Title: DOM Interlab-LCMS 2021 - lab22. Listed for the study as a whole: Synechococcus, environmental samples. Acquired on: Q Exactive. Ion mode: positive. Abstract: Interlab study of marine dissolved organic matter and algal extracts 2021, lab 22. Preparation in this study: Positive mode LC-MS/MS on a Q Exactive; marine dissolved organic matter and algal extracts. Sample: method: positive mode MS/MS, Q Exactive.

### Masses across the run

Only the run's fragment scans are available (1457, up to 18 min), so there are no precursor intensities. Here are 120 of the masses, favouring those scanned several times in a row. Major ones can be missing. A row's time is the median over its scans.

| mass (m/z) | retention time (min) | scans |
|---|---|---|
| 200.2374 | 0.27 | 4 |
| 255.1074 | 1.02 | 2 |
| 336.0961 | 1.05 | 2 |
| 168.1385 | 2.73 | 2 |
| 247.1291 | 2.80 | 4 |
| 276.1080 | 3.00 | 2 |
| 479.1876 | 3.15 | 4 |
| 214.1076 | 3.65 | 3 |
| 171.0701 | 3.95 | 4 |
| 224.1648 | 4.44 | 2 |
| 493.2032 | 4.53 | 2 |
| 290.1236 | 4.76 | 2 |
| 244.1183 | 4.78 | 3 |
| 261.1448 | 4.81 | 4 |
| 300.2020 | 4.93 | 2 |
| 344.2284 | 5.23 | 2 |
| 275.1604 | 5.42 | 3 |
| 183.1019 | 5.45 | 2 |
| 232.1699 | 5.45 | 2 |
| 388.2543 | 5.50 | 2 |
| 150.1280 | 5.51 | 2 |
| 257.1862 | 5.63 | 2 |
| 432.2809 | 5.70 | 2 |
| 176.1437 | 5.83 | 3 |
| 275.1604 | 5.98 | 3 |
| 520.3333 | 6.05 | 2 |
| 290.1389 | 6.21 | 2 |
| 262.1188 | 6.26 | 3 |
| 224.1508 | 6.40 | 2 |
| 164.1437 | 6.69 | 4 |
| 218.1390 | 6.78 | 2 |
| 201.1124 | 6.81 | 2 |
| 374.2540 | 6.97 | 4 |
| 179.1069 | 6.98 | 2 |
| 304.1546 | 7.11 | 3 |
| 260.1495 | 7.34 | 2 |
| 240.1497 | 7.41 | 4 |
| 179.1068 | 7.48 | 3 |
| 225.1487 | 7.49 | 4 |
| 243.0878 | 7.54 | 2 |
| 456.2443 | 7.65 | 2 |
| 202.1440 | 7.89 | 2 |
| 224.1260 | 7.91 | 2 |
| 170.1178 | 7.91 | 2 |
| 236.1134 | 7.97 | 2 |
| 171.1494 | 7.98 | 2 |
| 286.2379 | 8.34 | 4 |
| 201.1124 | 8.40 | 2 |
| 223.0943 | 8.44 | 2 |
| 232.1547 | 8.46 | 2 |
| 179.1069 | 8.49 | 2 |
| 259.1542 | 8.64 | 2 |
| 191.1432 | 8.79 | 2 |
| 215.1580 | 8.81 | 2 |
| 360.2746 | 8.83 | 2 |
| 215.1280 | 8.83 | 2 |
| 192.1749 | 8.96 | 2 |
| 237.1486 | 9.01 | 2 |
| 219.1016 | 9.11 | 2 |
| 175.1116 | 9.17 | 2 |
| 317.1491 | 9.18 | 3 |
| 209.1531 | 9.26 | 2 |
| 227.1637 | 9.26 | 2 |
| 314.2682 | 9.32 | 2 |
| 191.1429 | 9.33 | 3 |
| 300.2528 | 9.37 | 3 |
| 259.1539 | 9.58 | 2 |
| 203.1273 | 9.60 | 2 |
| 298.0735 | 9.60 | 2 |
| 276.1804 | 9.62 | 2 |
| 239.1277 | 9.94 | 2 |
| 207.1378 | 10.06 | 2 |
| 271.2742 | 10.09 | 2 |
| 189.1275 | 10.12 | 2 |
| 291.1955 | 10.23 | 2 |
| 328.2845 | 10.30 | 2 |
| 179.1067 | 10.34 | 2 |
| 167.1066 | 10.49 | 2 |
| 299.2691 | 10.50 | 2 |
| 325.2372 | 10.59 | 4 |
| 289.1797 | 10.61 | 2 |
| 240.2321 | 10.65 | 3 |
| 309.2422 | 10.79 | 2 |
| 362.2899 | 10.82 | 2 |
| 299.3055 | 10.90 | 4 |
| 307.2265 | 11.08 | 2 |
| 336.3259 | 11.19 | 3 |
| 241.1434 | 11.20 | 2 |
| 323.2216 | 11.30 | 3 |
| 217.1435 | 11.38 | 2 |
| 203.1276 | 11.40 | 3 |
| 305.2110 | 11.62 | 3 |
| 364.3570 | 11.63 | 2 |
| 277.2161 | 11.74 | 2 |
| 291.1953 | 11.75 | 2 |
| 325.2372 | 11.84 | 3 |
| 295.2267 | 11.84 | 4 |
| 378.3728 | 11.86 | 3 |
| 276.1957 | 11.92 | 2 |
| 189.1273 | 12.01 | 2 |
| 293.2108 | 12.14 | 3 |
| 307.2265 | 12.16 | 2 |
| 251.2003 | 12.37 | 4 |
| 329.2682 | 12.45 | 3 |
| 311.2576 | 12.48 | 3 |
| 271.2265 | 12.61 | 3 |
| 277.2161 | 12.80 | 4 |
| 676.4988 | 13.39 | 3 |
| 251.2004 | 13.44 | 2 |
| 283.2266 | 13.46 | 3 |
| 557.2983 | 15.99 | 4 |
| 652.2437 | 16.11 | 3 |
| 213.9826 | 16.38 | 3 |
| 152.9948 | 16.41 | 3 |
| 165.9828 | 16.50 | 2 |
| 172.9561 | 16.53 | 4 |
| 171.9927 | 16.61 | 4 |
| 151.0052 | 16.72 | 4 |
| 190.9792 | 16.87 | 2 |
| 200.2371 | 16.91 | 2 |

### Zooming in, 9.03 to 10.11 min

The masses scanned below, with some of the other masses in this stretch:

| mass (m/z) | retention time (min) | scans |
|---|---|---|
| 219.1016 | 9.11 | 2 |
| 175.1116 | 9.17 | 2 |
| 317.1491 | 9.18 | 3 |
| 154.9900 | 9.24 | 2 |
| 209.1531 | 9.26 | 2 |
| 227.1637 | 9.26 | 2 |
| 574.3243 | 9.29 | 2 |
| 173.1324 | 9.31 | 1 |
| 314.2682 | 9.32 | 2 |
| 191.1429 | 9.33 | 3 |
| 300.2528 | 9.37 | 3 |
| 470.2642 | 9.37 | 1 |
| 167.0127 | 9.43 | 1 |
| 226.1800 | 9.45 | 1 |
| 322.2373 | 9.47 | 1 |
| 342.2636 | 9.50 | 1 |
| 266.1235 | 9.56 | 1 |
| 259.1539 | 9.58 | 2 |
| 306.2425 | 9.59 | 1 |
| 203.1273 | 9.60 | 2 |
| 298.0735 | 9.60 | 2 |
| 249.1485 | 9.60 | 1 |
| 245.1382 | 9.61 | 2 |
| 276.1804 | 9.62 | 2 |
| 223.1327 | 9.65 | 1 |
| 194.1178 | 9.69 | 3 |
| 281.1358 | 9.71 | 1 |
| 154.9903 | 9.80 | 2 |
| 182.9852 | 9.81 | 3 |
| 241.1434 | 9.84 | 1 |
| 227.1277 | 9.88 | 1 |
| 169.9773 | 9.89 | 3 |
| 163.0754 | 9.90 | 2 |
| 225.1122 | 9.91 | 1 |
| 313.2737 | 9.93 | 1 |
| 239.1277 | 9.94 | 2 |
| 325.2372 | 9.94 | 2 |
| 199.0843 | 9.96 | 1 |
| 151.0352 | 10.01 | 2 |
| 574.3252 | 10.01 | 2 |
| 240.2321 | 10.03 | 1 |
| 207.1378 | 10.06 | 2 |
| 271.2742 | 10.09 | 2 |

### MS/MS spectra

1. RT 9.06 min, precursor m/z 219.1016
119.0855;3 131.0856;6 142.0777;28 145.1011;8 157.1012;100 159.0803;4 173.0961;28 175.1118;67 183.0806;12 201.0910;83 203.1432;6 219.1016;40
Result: Ion C13H15O3+, likely [M+H]+ of C13H14O3; structure open.
Peak assignments: 131.0856 C10H11+ loss of C3H4O3; 142.0777 C11H10+•; 145.1011 C11H13+ loss of C2H2O3; 157.1012 C12H13+ loss of CH2O3; 173.0961 C12H13O+ loss of CH2O2; 175.1118 C12H15O+ loss of CO2; 183.0806 C13H11O+ loss of 2 H2O; 201.0910 C13H13O2+ loss of H2O; 219.1016 C13H15O3+ (precursor)

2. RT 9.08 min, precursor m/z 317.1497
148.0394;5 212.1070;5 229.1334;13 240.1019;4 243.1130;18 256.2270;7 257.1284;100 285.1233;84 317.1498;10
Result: Ion C17H21N2O4+, likely [M+H]+ of C17H20N2O4; structure open.
Peak assignments: 148.0394 C8H6NO2+; 212.1070 C14H14NO+; 229.1334 C14H17N2O+ loss of C3H4O3; 240.1019 C15H14NO2+ loss of C2H7NO2; 243.1130 C14H15N2O2+ loss of C3H6O2; 257.1284 C15H17N2O2+ loss of C2H4O2; 285.1233 C16H17N2O3+ loss of CH4O; 317.1498 C17H21N2O4+ (precursor)

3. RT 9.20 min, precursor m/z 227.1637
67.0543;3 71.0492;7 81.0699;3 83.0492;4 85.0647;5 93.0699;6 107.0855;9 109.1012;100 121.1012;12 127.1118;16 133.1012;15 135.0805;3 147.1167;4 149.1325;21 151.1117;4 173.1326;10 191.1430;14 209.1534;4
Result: Ion C13H23O3+, likely [M+H]+ of C13H22O3; structure open.
Peak assignments: 71.0492 C4H7O+; 83.0492 C5H7O+; 85.0647 C5H9O+; 93.0699 C7H9+; 107.0855 C8H11+; 109.1012 C8H13+; 121.1012 C9H13+; 127.1118 C8H15O+; 133.1012 C10H13+; 149.1325 C11H17+ loss of C2H6O3; 151.1117 C10H15O+ loss of C3H8O2; 173.1326 C13H17+ loss of 3 H2O; 191.1430 C13H19O+ loss of 2 H2O

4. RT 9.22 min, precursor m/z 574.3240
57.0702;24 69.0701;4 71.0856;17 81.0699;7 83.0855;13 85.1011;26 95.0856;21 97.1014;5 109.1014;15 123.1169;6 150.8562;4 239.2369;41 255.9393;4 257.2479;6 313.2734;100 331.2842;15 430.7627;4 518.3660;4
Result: A weak lead: SQMG 16:0, C25H48O11S, [M+NH4]+.
Peak assignments: 57.0702 C4H9+; 69.0701 C5H9+; 71.0856 C5H11+; 81.0699 C6H9+; 83.0855 C6H11+; 85.1011 C6H13+; 95.0856 C7H11+; 97.1014 C7H13+; 109.1014 C8H13+; 123.1169 C9H15+; 239.2369 C16H31O+; 257.2479 C16H33O2+; 313.2734 C19H37O3+; 331.2842 C19H39O4+

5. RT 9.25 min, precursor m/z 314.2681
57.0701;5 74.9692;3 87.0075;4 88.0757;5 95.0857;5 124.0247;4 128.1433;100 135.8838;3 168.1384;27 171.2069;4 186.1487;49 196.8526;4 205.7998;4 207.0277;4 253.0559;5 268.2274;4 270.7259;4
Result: Ion formula C18H36NO3+; adduct and structure open.
Peak assignments: 57.0701 C4H9+; 87.0075 C3H3O3+; 88.0757 C4H10NO+; 95.0857 C7H11+; 128.1433 C8H18N+; 168.1384 C10H18NO+; 186.1487 C10H20NO2+; 268.2274 C16H30NO2+ loss of C2H6O

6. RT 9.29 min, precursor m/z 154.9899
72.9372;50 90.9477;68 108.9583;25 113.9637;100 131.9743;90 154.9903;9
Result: Likely inorganic or metal-containing ion.

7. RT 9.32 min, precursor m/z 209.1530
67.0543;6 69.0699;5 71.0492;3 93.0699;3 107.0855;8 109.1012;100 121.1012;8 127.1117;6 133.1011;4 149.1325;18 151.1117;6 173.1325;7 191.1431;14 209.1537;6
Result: Appears at about the same time as scan 3, and the two masses fit one molecule, C13H22O3, as [M+H]+ there and [M+H-H2O]+ here. The ion is then C13H21O2+.
Peak assignments: 67.0543 C5H7+; 69.0699 C5H9+; 107.0855 C8H11+; 109.1012 C8H13+; 121.1012 C9H13+ loss of C4H8O2; 127.1117 C8H15O+ loss of C5H6O; 133.1011 C10H13+ loss of C3H8O2; 149.1325 C11H17+ loss of C2H4O2; 151.1117 C10H15O+ loss of C3H6O; 173.1325 C13H17+ loss of 2 H2O; 191.1431 C13H19O+ loss of H2O; 209.1537 C13H21O2+ (precursor)

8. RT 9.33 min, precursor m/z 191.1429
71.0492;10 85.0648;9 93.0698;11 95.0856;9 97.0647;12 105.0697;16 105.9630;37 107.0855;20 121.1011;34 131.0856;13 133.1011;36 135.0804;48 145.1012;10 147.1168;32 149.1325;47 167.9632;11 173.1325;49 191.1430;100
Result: Appears at about the same time as scan 3, and the two masses fit one molecule, C13H22O3, as [M+H]+ there and [M+H-2H2O]+ here. So this ion is probably C13H19O+.
Possible structures for C13H18O [M+H]+ (probability): Damascenone, CC=CC(=O)C1=C(C)C=CCC1(C)C: 16%; 4-[(E)-but-2-enylidene]-3,5,5-trimethylcyclohex-2-en-1-one, CC=CC=C1C(C)=CC(=O)CC1(C)C: 16%; 1,5,9-trimethylbicyclo[4.3.1]deca-4,8-dien-3-one, CC1=CC(=O)CC2(C)CC1CC=C2C: 6%; 4,8,8a-trimethyl-1,4a,5,6-tetrahydronaphthalen-2-one, CC1=CC(=O)CC2(C)C(C)=CCCC12: 5%; not listed: 57%
Peak assignments: 71.0492 C4H7O+; 85.0648 C5H9O+; 93.0698 C7H9+ loss of C6H10O; 95.0856 C7H11+ loss of C6H8O; 97.0647 C6H9O+ loss of C7H10; 105.0697 C8H9+ loss of C5H10O; 107.0855 C8H11+ loss of C5H8O; 121.1011 C9H13+ loss of C4H6O; 131.0856 C10H11+ loss of C3H8O; 133.1011 C10H13+ loss of C3H6O; 135.0804 C9H11O+ loss of C4H8; 145.1012 C11H13+ loss of C2H6O; 147.1168 C11H15+ loss of C2H4O; 149.1325 C11H17+ loss of C2H2O; 173.1325 C13H17+ loss of H2O; 191.1430 C13H19O+ (precursor)

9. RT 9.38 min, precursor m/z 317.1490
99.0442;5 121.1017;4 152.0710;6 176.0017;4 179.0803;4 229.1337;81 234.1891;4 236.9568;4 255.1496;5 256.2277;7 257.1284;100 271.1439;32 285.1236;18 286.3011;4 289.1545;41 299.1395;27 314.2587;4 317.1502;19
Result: Ion formula C17H21N2O4+; adduct and structure open. Likely class: Tetrapyrroles and derivatives.
Peak assignments: 99.0442 C5H7O2+; 121.1017 C9H13+; 152.0710 C8H10NO2+; 229.1337 C14H17N2O+ loss of C3H4O3; 255.1496 C16H19N2O+ loss of CH2O3; 257.1284 C15H17N2O2+ loss of C2H4O2; 271.1439 C16H19N2O2+ loss of CH2O2; 285.1236 C16H17N2O3+ loss of CH4O; 289.1545 C16H21N2O3+ loss of CO; 299.1395 C17H19N2O3+ loss of H2O; 317.1502 C17H21N2O4+ (precursor)

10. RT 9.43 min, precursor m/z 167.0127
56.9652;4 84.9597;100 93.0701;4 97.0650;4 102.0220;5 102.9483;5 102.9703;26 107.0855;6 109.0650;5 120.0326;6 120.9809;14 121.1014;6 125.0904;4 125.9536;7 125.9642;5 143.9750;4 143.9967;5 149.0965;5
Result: Likely inorganic or metal-containing ion.

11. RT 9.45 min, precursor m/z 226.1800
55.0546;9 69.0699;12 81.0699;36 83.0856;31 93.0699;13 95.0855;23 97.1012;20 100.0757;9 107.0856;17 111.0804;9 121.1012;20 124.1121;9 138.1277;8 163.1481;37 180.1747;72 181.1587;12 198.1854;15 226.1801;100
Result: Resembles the [M+H-H2O]+ spectrum of FA 13:1;O2 (m/z 227.1642); the precursor differs by +HN -O. That gives C13H24NO2+. Suggests O replaced by NH (such as acid to amide). Treat the relationship as a lead only.
Peak assignments: 55.0546 C4H7+; 69.0699 C5H9+; 81.0699 C6H9+; 83.0856 C6H11+; 93.0699 C7H9+; 95.0855 C7H11+; 97.1012 C7H13+; 100.0757 C5H10NO+; 107.0856 C8H11+; 111.0804 C7H11O+; 121.1012 C9H13+; 124.1121 C8H14N+; 138.1277 C9H16N+ loss of C4H8O2; 163.1481 C12H19+ loss of CH5NO2; 180.1747 C12H22N+ loss of CH2O2; 181.1587 C12H21O+ loss of CH3NO; 226.1801 C13H24NO2+ (precursor)

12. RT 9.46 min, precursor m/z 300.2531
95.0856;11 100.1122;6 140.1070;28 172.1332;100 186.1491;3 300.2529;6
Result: Ion formula C17H34NO3+; adduct and structure open.
Peak assignments: 95.0856 C7H11+; 100.1122 C6H14N+; 140.1070 C8H14NO+; 172.1332 C9H18NO2+; 300.2529 C17H34NO3+ (precursor)

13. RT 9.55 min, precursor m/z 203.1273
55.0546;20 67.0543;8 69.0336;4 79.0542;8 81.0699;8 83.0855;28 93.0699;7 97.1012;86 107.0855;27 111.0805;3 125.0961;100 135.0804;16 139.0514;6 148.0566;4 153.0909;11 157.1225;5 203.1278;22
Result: [M+H]+ of C10H18O4; a weak lead is COC(=O)CCCCCCCC(=O)O or something close to it.
Possible structures for C10H18O4 [M+H]+ (probability): COC(=O)CCCCCCCC(=O)O: 39%; Sebacic acid, O=C(O)CCCCCCCCC(=O)O: 9%; not listed: 52%
Peak assignments: 55.0546 C4H7+; 67.0543 C5H7+; 79.0542 C6H7+; 81.0699 C6H9+; 83.0855 C6H11+; 93.0699 C7H9+; 97.1012 C7H13+; 107.0855 C8H11+; 125.0961 C8H13O+ loss of C2H6O3; 135.0804 C9H11O+; 153.0909 C9H13O2+; 157.1225 C9H17O2+ loss of CH2O2; 203.1278 C10H19O4+ (precursor)

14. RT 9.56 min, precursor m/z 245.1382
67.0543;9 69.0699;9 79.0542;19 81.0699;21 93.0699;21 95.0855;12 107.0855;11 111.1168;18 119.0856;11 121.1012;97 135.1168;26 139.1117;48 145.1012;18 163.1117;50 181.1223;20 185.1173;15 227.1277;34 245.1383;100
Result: Ion formula C12H21O5+; adduct and structure open.
Peak assignments: 67.0543 C5H7+; 69.0699 C5H9+; 79.0542 C6H7+; 81.0699 C6H9+; 93.0699 C7H9+; 95.0855 C7H11+; 107.0855 C8H11+; 111.1168 C8H15+; 119.0856 C9H11+; 121.1012 C9H13+; 135.1168 C10H15+; 139.1117 C9H15O+; 145.1012 C11H13+; 163.1117 C11H15O+; 181.1223 C11H17O2+ loss of CH2O2 + H2O; 185.1173 C10H17O3+ loss of C2H4O2; 227.1277 C12H19O4+ loss of H2O; 245.1383 C12H21O5+ (precursor)

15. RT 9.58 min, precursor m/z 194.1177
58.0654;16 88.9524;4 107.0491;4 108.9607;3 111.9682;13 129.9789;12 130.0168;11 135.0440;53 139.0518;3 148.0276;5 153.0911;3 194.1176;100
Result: Ion formula probably C11H16NO2+. The call may need more than this one scan.
Possible structures for C11H16NO2 [M]+ (probability): (4-carboxyphenyl)methyl-trimethylazanium, C[N+](C)(C)Cc1ccc(C(=O)O)cc1: 41%; (3-carboxyphenyl)methyl-trimethylazanium, C[N+](C)(C)Cc1cccc(C(=O)O)c1: 4%; not listed: 55%
Peak assignments: 58.0654 C3H8N+; 107.0491 C7H7O+ loss of C4H9NO; 135.0440 C8H7O2+ loss of C3H9N; 153.0911 C9H13O2+ loss of C2H3N; 194.1176 C11H16NO2+ (precursor)

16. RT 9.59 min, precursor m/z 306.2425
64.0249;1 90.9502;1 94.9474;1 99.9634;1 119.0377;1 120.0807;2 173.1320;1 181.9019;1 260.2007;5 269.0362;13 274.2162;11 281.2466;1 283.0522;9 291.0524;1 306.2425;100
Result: Precursor loses CH4O to 274.2162, C2H6O to 260.2007. Low-mass fragments fit 173.1320 C13H17+, 120.0807 C8H10N+.

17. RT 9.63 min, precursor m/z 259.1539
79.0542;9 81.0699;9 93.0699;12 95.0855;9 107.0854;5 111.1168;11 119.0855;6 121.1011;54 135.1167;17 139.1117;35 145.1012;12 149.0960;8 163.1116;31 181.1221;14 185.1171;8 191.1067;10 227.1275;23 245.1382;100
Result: Ion C13H23O5+, likely [M+H]+ of C13H22O5; structure open.
Peak assignments: 79.0542 C6H7+; 81.0699 C6H9+; 93.0699 C7H9+; 95.0855 C7H11+; 107.0854 C8H11+; 111.1168 C8H15+; 119.0855 C9H11+; 121.1011 C9H13+; 135.1167 C10H15+; 139.1117 C9H15O+; 145.1012 C11H13+; 149.0960 C10H13O+; 163.1116 C11H15O+; 181.1221 C11H17O2+ loss of C2H6O3; 185.1171 C10H17O3+ loss of C3H6O2; 191.1067 C12H15O2+; 227.1275 C12H19O4+ loss of CH4O; 245.1382 C12H21O5+ loss of CH2

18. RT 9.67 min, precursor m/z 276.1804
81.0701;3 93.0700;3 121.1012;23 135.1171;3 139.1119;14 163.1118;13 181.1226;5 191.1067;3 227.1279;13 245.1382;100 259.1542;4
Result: Elutes with scan 17, and together they fit one molecule, C13H22O5, as [M+H]+ there and [M+NH4]+ here. The ion is then C13H26NO5+.
Peak assignments: 121.1012 C9H13+; 139.1119 C9H15O+; 163.1118 C11H15O+; 181.1226 C11H17O2+; 227.1279 C12H19O4+; 245.1382 C12H21O5+ loss of CH5N; 259.1542 C13H23O5+ loss of NH3

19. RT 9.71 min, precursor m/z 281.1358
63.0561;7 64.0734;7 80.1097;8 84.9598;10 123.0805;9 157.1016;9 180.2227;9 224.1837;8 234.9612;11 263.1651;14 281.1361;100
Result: Ion formula probably C13H22NaO5+. Another ion of the same compound would help confirm this.

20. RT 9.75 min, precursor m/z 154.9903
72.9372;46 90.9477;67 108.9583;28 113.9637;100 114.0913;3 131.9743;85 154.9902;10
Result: Likely inorganic or metal-containing ion.

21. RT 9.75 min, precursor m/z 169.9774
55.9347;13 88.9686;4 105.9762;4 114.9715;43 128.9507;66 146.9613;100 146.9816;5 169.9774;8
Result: Likely inorganic or metal-containing ion.

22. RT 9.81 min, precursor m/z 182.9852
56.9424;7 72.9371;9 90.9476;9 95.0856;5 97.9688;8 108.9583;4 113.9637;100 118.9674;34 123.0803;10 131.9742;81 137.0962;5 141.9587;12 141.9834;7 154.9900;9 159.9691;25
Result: Likely inorganic or metal-containing ion.

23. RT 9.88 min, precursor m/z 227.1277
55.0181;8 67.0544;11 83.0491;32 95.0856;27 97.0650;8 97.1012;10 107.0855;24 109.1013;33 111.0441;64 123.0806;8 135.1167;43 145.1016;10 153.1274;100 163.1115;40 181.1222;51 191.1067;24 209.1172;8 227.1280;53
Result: Ion formula C12H19O4+; adduct and structure open.
Peak assignments: 55.0181 C3H3O+; 67.0544 C5H7+; 83.0491 C5H7O+; 95.0856 C7H11+; 97.0650 C6H9O+; 97.1012 C7H13+; 107.0855 C8H11+; 109.1013 C8H13+; 111.0441 C6H7O2+; 123.0806 C8H11O+; 135.1167 C10H15+ loss of C2H4O4; 145.1016 C11H13+; 153.1274 C10H17O+ loss of C2H2O3; 163.1115 C11H15O+ loss of CH2O2 + H2O; 181.1222 C11H17O2+ loss of CH2O2; 191.1067 C12H15O2+ loss of 2 H2O; 209.1172 C12H17O3+ loss of H2O; 227.1280 C12H19O4+ (precursor)

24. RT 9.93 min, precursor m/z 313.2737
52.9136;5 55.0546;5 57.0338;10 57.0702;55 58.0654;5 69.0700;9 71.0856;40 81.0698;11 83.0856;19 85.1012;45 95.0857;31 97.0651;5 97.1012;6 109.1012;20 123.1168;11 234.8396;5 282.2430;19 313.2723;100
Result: Ion formula C19H37O3+; adduct and structure open. Likely class: Glycerolipids.
Peak assignments: 55.0546 C4H7+; 57.0338 C3H5O+; 57.0702 C4H9+; 69.0700 C5H9+; 71.0856 C5H11+; 81.0698 C6H9+; 83.0856 C6H11+; 85.1012 C6H13+; 95.0857 C7H11+; 97.0651 C6H9O+; 97.1012 C7H13+; 109.1012 C8H13+; 123.1168 C9H15+; 313.2723 C19H37O3+ (precursor)

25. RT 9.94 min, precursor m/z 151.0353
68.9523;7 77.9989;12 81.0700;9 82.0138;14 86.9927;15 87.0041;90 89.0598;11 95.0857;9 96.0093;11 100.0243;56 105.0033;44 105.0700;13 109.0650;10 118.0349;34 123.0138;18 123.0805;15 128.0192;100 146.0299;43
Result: Unassigned.

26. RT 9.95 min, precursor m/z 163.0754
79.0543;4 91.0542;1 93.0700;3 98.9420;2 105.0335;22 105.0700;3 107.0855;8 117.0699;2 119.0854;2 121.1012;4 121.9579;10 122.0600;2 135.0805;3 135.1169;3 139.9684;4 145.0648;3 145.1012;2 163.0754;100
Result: Ion formula C10H11O2+; adduct and structure open.
Possible structures for C10H10O2 [M+H]+ (probability): Allyl benzoate, C=CCOC(=O)c1ccccc1: 38%; Benzoylacetone, CC(=O)CC(=O)c1ccccc1: 10%; cyclopropyl benzoate, O=C(OC1CC1)c1ccccc1: 6%; not listed: 46%
Peak assignments: 79.0543 C6H7+ loss of C4H4O2; 91.0542 C7H7+ loss of C3H4O2; 93.0700 C7H9+ loss of C3H2O2; 105.0335 C7H5O+ loss of C3H6O; 105.0700 C8H9+ loss of C2H2O2; 107.0855 C8H11+ loss of C2O2; 117.0699 C9H9+ loss of CH2O2; 119.0854 C9H11+ loss of CO2; 135.0805 C9H11O+ loss of CO; 145.0648 C10H9O+ loss of H2O; 163.0754 C10H11O2+ (precursor)

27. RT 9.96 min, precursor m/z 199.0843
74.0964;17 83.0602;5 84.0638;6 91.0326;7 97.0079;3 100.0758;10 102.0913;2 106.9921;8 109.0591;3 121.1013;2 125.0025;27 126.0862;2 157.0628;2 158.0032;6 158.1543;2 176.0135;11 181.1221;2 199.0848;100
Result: Low-mass fragments fit 102.0913 C5H12NO+, 100.0758 C5H10NO+, 83.0602 C4H7N2+, 74.0964 C4H12N+.

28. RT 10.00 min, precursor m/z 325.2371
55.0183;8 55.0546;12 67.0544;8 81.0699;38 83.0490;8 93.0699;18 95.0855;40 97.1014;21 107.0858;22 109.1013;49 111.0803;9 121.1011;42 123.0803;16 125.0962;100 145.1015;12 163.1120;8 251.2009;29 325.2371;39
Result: Ion formula C19H33O4+; adduct and structure open.
Peak assignments: 55.0183 C3H3O+; 55.0546 C4H7+; 67.0544 C5H7+; 81.0699 C6H9+; 83.0490 C5H7O+; 93.0699 C7H9+; 95.0855 C7H11+; 97.1014 C7H13+; 107.0858 C8H11+; 109.1013 C8H13+; 111.0803 C7H11O+; 121.1011 C9H13+; 123.0803 C8H11O+; 125.0962 C8H13O+; 145.1015 C11H13+; 163.1120 C11H15O+; 251.2009 C16H27O2+ loss of C3H6O2; 325.2371 C19H33O4+ (precursor)

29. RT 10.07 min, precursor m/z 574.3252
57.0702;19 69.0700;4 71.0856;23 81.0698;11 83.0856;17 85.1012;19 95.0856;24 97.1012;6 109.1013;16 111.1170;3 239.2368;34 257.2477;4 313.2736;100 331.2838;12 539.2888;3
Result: A weak lead: SQMG 16:0, C25H48O11S, [M+NH4]+.
Peak assignments: 57.0702 C4H9+; 71.0856 C5H11+; 81.0698 C6H9+; 83.0856 C6H11+; 85.1012 C6H13+; 95.0856 C7H11+; 97.1012 C7H13+; 109.1013 C8H13+; 239.2368 C16H31O+; 313.2736 C19H37O3+; 331.2838 C19H39O4+

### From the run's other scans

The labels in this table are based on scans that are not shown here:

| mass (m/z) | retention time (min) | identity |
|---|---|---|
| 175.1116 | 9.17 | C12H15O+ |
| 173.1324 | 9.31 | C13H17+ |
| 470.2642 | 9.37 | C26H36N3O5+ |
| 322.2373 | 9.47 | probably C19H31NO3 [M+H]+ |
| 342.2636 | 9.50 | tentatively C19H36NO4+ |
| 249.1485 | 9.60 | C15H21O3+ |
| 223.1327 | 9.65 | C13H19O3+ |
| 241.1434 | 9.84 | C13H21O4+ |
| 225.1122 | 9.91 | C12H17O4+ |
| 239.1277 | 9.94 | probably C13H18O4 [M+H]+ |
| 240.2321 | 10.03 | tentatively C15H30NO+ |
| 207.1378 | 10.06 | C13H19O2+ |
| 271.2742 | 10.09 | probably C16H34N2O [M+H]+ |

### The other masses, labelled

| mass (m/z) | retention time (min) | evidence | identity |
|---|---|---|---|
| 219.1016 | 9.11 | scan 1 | probably C13H14O3 [M+H]+ |
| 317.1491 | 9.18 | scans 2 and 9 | probably C17H20N2O4 [M+H]+ |
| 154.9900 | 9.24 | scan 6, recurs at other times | probably an inorganic or metal-containing ion (perhaps background, or a peak's tail) |
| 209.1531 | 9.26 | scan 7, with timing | probably [M+H-H2O]+ of the molecule that gives 227.1637 (C13H22O3) |
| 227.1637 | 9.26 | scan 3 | probably C13H22O3 [M+H]+ |
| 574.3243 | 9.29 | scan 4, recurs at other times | tentatively SQMG 16:0, C25H48O11S [M+NH4]+ (perhaps background, or a peak's tail) |
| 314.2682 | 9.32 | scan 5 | C18H36NO3+ |
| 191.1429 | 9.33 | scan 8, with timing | probably [M+H-2H2O]+ of the molecule that gives 227.1637 (C13H22O3) |
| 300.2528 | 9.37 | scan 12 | C17H34NO3+ |
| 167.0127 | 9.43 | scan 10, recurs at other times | probably an inorganic or metal-containing ion (perhaps background, or a peak's tail) |
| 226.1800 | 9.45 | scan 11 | C13H24NO2+ |
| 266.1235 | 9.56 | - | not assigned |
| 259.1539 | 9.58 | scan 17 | probably C13H22O5 [M+H]+ |
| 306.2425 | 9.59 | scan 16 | not assigned |
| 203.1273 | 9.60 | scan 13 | tentatively COC(=O)CCCCCCCC(=O)O or an isomer, C10H18O4 [M+H]+ |
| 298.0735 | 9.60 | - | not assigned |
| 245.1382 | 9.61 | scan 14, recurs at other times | C12H21O5+ (perhaps background, or a peak's tail) |
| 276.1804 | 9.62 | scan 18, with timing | probably [M+NH4]+ of the molecule that gives 259.1539 (C13H22O5) |
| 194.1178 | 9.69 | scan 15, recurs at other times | tentatively C11H16NO2+ (perhaps background, or a peak's tail) |
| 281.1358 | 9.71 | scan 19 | tentatively C13H22NaO5+ |
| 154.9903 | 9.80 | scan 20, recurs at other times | probably an inorganic or metal-containing ion (perhaps background, or a peak's tail) |
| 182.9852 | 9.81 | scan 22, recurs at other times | probably an inorganic or metal-containing ion (perhaps background, or a peak's tail) |
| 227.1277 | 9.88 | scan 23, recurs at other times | C12H19O4+ (perhaps background, or a peak's tail) |
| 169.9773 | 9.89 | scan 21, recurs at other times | probably an inorganic or metal-containing ion (perhaps background, or a peak's tail) |
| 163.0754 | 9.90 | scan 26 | C10H11O2+ |
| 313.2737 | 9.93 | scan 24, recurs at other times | C19H37O3+ (perhaps background, or a peak's tail) |
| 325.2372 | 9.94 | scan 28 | C19H33O4+ |
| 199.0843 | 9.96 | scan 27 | not assigned |
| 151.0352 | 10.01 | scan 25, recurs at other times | not assigned (perhaps background, or a peak's tail) |
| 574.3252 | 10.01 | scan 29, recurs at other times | tentatively SQMG 16:0, C25H48O11S [M+NH4]+ (perhaps background, or a peak's tail) |

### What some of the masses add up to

- At 9.26 min, 3 masses probably come from one molecule, C13H22O3: 227.1637 [M+H]+, 209.1531 [M+H-H2O]+ and 191.1429 [M+H-2H2O]+.
- At 9.58 min, 2 masses probably come from one molecule, C13H22O5: 259.1539 [M+H]+ and 276.1804 [M+NH4]+.